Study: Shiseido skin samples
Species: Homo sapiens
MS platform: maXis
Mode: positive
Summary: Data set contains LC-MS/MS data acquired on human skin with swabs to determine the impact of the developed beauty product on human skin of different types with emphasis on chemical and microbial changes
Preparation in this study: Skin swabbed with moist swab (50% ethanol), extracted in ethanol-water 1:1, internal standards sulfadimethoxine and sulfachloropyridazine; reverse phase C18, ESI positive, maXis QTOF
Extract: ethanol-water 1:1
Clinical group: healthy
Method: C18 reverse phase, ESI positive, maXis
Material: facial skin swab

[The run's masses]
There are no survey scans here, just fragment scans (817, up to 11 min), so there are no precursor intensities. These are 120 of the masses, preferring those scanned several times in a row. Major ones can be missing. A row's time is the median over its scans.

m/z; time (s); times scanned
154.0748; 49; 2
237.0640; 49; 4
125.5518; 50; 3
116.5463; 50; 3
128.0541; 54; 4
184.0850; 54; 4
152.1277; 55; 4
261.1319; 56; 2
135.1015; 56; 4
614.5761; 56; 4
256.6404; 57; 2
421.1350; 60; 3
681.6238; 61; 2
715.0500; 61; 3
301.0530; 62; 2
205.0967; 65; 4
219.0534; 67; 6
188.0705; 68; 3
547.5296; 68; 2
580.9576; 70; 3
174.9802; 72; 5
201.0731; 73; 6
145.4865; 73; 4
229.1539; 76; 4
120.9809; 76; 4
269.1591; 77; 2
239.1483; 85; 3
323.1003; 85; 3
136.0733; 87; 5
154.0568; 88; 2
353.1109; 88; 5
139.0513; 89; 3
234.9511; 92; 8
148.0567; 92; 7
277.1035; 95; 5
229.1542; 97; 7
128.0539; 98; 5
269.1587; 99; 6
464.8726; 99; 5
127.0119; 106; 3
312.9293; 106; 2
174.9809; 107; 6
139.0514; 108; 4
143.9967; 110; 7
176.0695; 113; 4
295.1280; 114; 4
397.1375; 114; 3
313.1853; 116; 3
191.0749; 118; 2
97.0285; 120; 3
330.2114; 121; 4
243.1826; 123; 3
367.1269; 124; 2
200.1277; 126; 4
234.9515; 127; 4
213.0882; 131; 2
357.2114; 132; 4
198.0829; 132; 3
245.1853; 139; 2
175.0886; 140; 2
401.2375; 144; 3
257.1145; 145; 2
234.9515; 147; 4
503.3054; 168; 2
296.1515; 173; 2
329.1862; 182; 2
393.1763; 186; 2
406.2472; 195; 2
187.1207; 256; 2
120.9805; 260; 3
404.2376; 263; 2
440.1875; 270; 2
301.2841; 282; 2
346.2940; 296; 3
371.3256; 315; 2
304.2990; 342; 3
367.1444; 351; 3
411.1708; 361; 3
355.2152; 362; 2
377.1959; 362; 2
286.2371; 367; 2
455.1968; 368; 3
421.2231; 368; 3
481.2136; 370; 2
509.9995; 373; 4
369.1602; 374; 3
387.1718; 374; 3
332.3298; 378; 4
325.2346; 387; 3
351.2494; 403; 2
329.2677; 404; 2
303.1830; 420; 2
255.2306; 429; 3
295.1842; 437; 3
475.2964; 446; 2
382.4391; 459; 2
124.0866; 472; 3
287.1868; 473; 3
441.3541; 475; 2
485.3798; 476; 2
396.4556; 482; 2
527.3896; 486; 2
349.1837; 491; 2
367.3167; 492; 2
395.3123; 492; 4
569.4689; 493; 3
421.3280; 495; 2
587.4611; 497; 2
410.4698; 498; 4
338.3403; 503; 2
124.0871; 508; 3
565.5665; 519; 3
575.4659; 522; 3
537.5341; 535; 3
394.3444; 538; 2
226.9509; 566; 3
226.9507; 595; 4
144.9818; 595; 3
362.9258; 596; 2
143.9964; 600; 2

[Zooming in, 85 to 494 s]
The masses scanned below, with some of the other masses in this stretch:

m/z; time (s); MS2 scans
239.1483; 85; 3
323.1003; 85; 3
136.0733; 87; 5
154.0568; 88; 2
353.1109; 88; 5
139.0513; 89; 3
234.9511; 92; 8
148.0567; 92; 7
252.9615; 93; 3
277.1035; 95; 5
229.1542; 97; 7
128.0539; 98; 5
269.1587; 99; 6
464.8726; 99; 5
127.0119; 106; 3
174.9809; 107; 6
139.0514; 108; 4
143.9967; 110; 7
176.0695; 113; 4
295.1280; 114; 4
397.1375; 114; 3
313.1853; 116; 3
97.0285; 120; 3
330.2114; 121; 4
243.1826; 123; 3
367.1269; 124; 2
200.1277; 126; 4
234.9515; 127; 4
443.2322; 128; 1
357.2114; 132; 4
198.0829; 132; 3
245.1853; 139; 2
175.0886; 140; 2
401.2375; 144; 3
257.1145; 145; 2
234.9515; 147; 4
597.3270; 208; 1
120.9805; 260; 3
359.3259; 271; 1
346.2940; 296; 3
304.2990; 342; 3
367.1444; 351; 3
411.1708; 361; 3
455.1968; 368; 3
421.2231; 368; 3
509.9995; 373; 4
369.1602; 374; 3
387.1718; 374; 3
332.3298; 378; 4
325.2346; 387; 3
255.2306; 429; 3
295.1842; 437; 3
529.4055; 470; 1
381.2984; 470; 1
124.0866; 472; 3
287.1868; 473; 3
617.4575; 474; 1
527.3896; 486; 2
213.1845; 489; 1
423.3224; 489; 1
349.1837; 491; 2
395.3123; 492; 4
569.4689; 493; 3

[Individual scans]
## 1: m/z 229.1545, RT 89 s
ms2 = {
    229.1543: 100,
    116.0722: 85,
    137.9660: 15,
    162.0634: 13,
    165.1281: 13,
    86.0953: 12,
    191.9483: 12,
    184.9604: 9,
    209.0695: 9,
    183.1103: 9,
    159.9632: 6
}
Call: Likely formula C11H20N2O3 ([M+H]+, ion C11H21N2O3+). Estimated probability 0.91. Likely class: Carboxylic acids and derivatives. This scan alone may not settle the call.
Annotated peaks: 86.0953: C5H12N+; 116.0722: C5H10NO2+; 229.1543: C11H21N2O3+ (precursor)
Candidates for C11H20N2O3 [M+H]+, with the chance of each: H-Ile-Pro-OH, CCC(C)C(N)C(=O)N1CCCC1C(=O)O (17%); Leucylproline, CC(C)CC(N)C(=O)N1CCCC1C(=O)O (9%); none of these (74%)

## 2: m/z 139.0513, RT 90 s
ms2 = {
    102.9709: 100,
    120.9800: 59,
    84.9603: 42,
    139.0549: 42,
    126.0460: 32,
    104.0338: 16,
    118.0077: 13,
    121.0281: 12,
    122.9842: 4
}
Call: Likely inorganic or metal-containing ion. Estimated probability 0.80.

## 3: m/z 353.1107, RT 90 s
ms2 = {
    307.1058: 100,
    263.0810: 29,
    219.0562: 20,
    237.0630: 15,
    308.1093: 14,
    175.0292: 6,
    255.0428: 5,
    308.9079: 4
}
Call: Tentative composition C19H17N2O5+. This scan alone may not settle the call. Estimated probability 0.65.
Annotated peaks: 263.0810: C16H11N2O2+ (loss of C3H6O3); 307.1058: C18H15N2O3+ (loss of CH2O2)

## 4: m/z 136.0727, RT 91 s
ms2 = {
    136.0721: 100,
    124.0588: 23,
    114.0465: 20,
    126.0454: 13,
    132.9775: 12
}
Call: Tentative composition C6H11NNaO+. Another ion of the same compound would help confirm this.

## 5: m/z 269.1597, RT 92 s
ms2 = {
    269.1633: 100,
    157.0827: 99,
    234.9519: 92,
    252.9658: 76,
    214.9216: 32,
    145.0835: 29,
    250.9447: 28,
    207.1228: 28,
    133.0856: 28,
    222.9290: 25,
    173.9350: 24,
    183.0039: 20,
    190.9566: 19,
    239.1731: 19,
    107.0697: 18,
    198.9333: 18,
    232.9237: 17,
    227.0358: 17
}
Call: Low-mass fragments fit 107.0697 C4H11O3+. Formula: undetermined. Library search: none.

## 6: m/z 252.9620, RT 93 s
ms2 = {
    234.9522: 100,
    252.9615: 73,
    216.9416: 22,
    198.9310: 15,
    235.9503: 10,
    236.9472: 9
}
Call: Likely inorganic or metal-containing ion. Estimated probability 0.80.

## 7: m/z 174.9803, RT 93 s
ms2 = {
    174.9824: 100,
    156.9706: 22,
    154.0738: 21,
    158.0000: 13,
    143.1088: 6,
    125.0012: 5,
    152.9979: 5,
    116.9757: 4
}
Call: Likely inorganic or metal-containing ion. This scan alone may not settle the call. Estimated probability 0.68.

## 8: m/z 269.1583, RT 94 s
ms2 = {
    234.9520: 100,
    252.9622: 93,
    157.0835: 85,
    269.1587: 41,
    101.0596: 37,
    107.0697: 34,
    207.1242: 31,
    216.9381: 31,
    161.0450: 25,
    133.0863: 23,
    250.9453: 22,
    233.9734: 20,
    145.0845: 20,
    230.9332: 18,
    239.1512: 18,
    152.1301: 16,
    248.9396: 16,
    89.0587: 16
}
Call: Tentative composition C11H25O7+. This scan alone may not settle the call. Much of the strong signal is not assigned to this ion.

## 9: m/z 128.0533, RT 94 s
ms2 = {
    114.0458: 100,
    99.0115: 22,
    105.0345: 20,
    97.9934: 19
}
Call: Tentative composition C6H10NS+. Much of the strong signal is not assigned to this ion.

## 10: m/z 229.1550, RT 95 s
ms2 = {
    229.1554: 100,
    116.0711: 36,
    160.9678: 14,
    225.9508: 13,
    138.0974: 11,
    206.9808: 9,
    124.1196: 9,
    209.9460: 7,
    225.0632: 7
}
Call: Tentative composition C11H21N2O3+. This scan alone may not settle the call.

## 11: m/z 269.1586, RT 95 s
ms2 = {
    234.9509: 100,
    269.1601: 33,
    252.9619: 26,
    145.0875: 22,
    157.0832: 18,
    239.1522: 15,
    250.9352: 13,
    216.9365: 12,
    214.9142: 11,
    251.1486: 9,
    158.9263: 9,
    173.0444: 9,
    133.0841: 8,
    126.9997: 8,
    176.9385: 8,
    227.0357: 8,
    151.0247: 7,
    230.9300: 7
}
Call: Tentative composition C11H25O7+. This scan alone may not settle the call. Much of the strong signal is not assigned to this ion.

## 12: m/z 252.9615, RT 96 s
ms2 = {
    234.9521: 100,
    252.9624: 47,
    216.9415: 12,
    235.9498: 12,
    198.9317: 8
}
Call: Likely inorganic or metal-containing ion. Estimated probability 0.80.

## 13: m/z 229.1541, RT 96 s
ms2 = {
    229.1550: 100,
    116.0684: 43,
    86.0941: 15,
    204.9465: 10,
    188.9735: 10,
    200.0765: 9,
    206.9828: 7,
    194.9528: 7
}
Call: The ion is C11H21N2O3+. This scan alone may not settle the call.

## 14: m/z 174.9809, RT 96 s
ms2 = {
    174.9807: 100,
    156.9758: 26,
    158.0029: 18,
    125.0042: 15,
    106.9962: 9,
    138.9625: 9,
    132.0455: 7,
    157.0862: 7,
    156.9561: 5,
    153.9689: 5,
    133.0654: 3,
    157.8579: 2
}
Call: Likely inorganic or metal-containing ion. This scan alone may not settle the call. Estimated probability 0.69.

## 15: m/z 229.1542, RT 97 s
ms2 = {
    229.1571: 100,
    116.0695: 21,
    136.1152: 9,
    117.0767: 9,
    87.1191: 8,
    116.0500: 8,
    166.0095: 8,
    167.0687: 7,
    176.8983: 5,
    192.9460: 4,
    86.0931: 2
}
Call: Likely formula C11H20N2O3 ([M+H]+, ion C11H21N2O3+).

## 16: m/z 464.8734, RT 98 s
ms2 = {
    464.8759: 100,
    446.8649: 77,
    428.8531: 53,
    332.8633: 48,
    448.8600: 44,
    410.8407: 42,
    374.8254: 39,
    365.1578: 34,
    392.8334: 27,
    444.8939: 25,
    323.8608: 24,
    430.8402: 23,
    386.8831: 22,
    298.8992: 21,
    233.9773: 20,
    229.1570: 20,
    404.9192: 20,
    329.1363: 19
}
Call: Losses from the precursor: H2O to 446.8649, 2 H2O to 428.8531, 3 H2O to 410.8407. Formula: undetermined. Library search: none.

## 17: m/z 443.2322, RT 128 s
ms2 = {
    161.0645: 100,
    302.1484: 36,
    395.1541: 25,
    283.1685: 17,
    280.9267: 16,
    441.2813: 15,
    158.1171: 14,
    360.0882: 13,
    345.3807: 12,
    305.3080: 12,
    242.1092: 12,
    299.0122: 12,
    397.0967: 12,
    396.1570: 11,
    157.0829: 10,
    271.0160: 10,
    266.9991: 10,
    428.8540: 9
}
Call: Formula: undetermined. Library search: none.

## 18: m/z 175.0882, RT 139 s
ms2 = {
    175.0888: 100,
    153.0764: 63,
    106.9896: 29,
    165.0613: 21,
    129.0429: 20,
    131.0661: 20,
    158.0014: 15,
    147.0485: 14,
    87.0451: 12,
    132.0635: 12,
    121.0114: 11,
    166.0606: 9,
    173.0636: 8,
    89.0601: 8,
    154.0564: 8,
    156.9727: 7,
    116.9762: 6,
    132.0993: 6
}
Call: Formula: undetermined. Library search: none.

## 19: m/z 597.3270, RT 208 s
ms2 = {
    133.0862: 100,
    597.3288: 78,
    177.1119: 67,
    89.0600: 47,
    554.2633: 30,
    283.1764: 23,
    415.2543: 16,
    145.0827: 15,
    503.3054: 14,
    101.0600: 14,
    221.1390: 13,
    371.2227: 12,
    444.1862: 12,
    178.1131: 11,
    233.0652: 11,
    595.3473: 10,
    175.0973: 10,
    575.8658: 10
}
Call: Low-mass fragments fit 89.0600 C4H9O2+. Formula: undetermined. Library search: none.

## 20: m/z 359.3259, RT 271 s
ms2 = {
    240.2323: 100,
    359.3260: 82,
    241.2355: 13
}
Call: [M]+ of C20H43N2O3; probably CCCCCCCCCCCC(=O)NCCC[N+](C)(C)CC(O)CO or a near isomer. Estimated probability 0.74. Likely class: Fatty Acyls.
Annotated peaks: 240.2323: C15H30NO+; 359.3260: C20H43N2O3+ (precursor)

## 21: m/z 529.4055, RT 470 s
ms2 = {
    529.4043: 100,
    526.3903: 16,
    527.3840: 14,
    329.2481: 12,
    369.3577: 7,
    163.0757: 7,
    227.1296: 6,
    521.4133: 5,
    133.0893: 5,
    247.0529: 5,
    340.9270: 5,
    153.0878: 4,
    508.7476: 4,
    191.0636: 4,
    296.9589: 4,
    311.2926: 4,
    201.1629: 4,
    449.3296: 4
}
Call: Tentative composition C28H58NaO7+. Another ion of the same compound would help confirm this.

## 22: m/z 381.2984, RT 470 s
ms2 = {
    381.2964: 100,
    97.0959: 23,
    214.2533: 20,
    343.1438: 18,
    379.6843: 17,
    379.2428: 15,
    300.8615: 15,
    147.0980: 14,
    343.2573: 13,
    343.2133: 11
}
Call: Tentative composition C21H42NaO4+. Another ion of the same compound would help confirm this. Much of the strong signal is not assigned to this ion.

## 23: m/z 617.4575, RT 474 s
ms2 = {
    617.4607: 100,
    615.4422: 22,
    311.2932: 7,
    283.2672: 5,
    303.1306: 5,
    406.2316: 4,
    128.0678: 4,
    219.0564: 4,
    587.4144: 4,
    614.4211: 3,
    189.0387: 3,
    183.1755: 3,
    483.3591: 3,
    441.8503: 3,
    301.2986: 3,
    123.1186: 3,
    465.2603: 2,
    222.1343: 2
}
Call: Tentative composition C32H66NaO9+. Another ion of the same compound would help confirm this.

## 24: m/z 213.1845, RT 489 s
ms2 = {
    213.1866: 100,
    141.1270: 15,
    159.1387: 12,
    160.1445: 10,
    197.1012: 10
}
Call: Likely formula C13H24O2 ([M+H]+, ion C13H25O2+). Estimated probability 0.78.
Annotated peaks: 141.1270: C9H17O+ (loss of C4H8O); 159.1387: C9H19O2+ (loss of C4H6); 213.1866: C13H25O2+ (precursor)
Candidates for C13H24O2 [M+H]+, with the chance of each: but-3-enyl nonanoate, C=CCCOC(=O)CCCCCCCC (7%); [(E)-but-2-en-2-yl] nonanoate, CC=C(C)OC(=O)CCCCCCCC (3%); none of these (90%)

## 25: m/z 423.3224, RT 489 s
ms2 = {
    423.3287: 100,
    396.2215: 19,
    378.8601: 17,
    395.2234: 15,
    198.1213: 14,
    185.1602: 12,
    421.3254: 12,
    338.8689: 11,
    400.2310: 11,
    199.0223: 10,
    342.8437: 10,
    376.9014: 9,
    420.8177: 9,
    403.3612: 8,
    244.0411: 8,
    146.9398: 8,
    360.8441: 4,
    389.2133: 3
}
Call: Tentative composition C27H44NaO2+. Another ion of the same compound would help confirm this. Much of the strong signal is not assigned to this ion.

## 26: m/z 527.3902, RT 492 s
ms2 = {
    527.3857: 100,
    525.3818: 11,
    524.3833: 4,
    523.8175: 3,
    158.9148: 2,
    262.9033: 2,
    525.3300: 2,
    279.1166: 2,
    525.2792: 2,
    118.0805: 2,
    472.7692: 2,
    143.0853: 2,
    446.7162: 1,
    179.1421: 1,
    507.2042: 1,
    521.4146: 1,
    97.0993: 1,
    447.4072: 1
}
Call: The ion is C28H56NaO7+. Another ion of the same compound would help confirm this.

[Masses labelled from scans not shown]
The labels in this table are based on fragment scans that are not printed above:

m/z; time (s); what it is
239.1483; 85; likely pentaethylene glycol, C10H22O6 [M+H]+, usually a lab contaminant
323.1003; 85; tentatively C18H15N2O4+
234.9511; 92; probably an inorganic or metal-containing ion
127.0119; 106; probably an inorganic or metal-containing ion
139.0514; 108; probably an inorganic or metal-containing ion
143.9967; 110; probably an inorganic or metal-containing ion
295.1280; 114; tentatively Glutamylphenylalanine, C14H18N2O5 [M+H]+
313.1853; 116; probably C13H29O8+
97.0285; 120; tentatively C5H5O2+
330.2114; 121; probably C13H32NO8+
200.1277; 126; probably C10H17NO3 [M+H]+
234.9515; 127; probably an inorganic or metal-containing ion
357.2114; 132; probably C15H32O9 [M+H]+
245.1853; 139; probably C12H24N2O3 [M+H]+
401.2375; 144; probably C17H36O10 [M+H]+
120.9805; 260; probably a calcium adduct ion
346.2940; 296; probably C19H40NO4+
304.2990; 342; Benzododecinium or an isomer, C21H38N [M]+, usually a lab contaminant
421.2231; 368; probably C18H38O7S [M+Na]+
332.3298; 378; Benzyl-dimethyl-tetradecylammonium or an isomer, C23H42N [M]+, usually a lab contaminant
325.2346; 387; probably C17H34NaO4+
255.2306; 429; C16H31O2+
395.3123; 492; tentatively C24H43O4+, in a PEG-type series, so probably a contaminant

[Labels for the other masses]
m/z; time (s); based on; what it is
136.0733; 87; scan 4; tentatively C6H11NNaO+
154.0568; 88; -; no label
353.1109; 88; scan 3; tentatively C19H17N2O5+
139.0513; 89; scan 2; probably an inorganic or metal-containing ion
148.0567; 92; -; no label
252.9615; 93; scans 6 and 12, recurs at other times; probably an inorganic or metal-containing ion (perhaps background, or a peak's tail)
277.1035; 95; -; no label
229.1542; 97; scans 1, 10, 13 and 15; probably C11H20N2O3 [M+H]+
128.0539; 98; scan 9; tentatively C6H10NS+ (the spectrum may be mixed)
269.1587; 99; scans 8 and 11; tentatively C11H25O7+ (the spectrum may be mixed)
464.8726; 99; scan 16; no label
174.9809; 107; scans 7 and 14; probably an inorganic or metal-containing ion
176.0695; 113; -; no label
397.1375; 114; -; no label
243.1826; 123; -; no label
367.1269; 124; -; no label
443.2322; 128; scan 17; no label
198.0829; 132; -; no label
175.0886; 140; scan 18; no label
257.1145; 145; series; probably an ethoxylated polymer, one of a series 44.026 Da apart in neutral mass
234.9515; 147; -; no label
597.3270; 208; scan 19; no label
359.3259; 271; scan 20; likely CCCCCCCCCCCC(=O)NCCC[N+](C)(C)CC(O)CO or an isomer, C20H43N2O3 [M]+, usually a lab contaminant
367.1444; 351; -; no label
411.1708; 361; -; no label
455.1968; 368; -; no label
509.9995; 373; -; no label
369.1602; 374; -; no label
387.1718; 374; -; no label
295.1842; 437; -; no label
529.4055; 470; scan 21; tentatively C28H58NaO7+, in a PEG-type series, so probably a contaminant
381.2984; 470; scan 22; tentatively C21H42NaO4+ (the spectrum may be mixed)
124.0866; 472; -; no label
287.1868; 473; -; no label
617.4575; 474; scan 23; tentatively C32H66NaO9+, in a PEG-type series, so probably a contaminant
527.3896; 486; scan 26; probably C28H56NaO7+, in a PEG-type series, so probably a contaminant
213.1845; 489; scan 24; probably C13H24O2 [M+H]+
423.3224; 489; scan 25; tentatively C27H44NaO2+ (the spectrum may be mixed)
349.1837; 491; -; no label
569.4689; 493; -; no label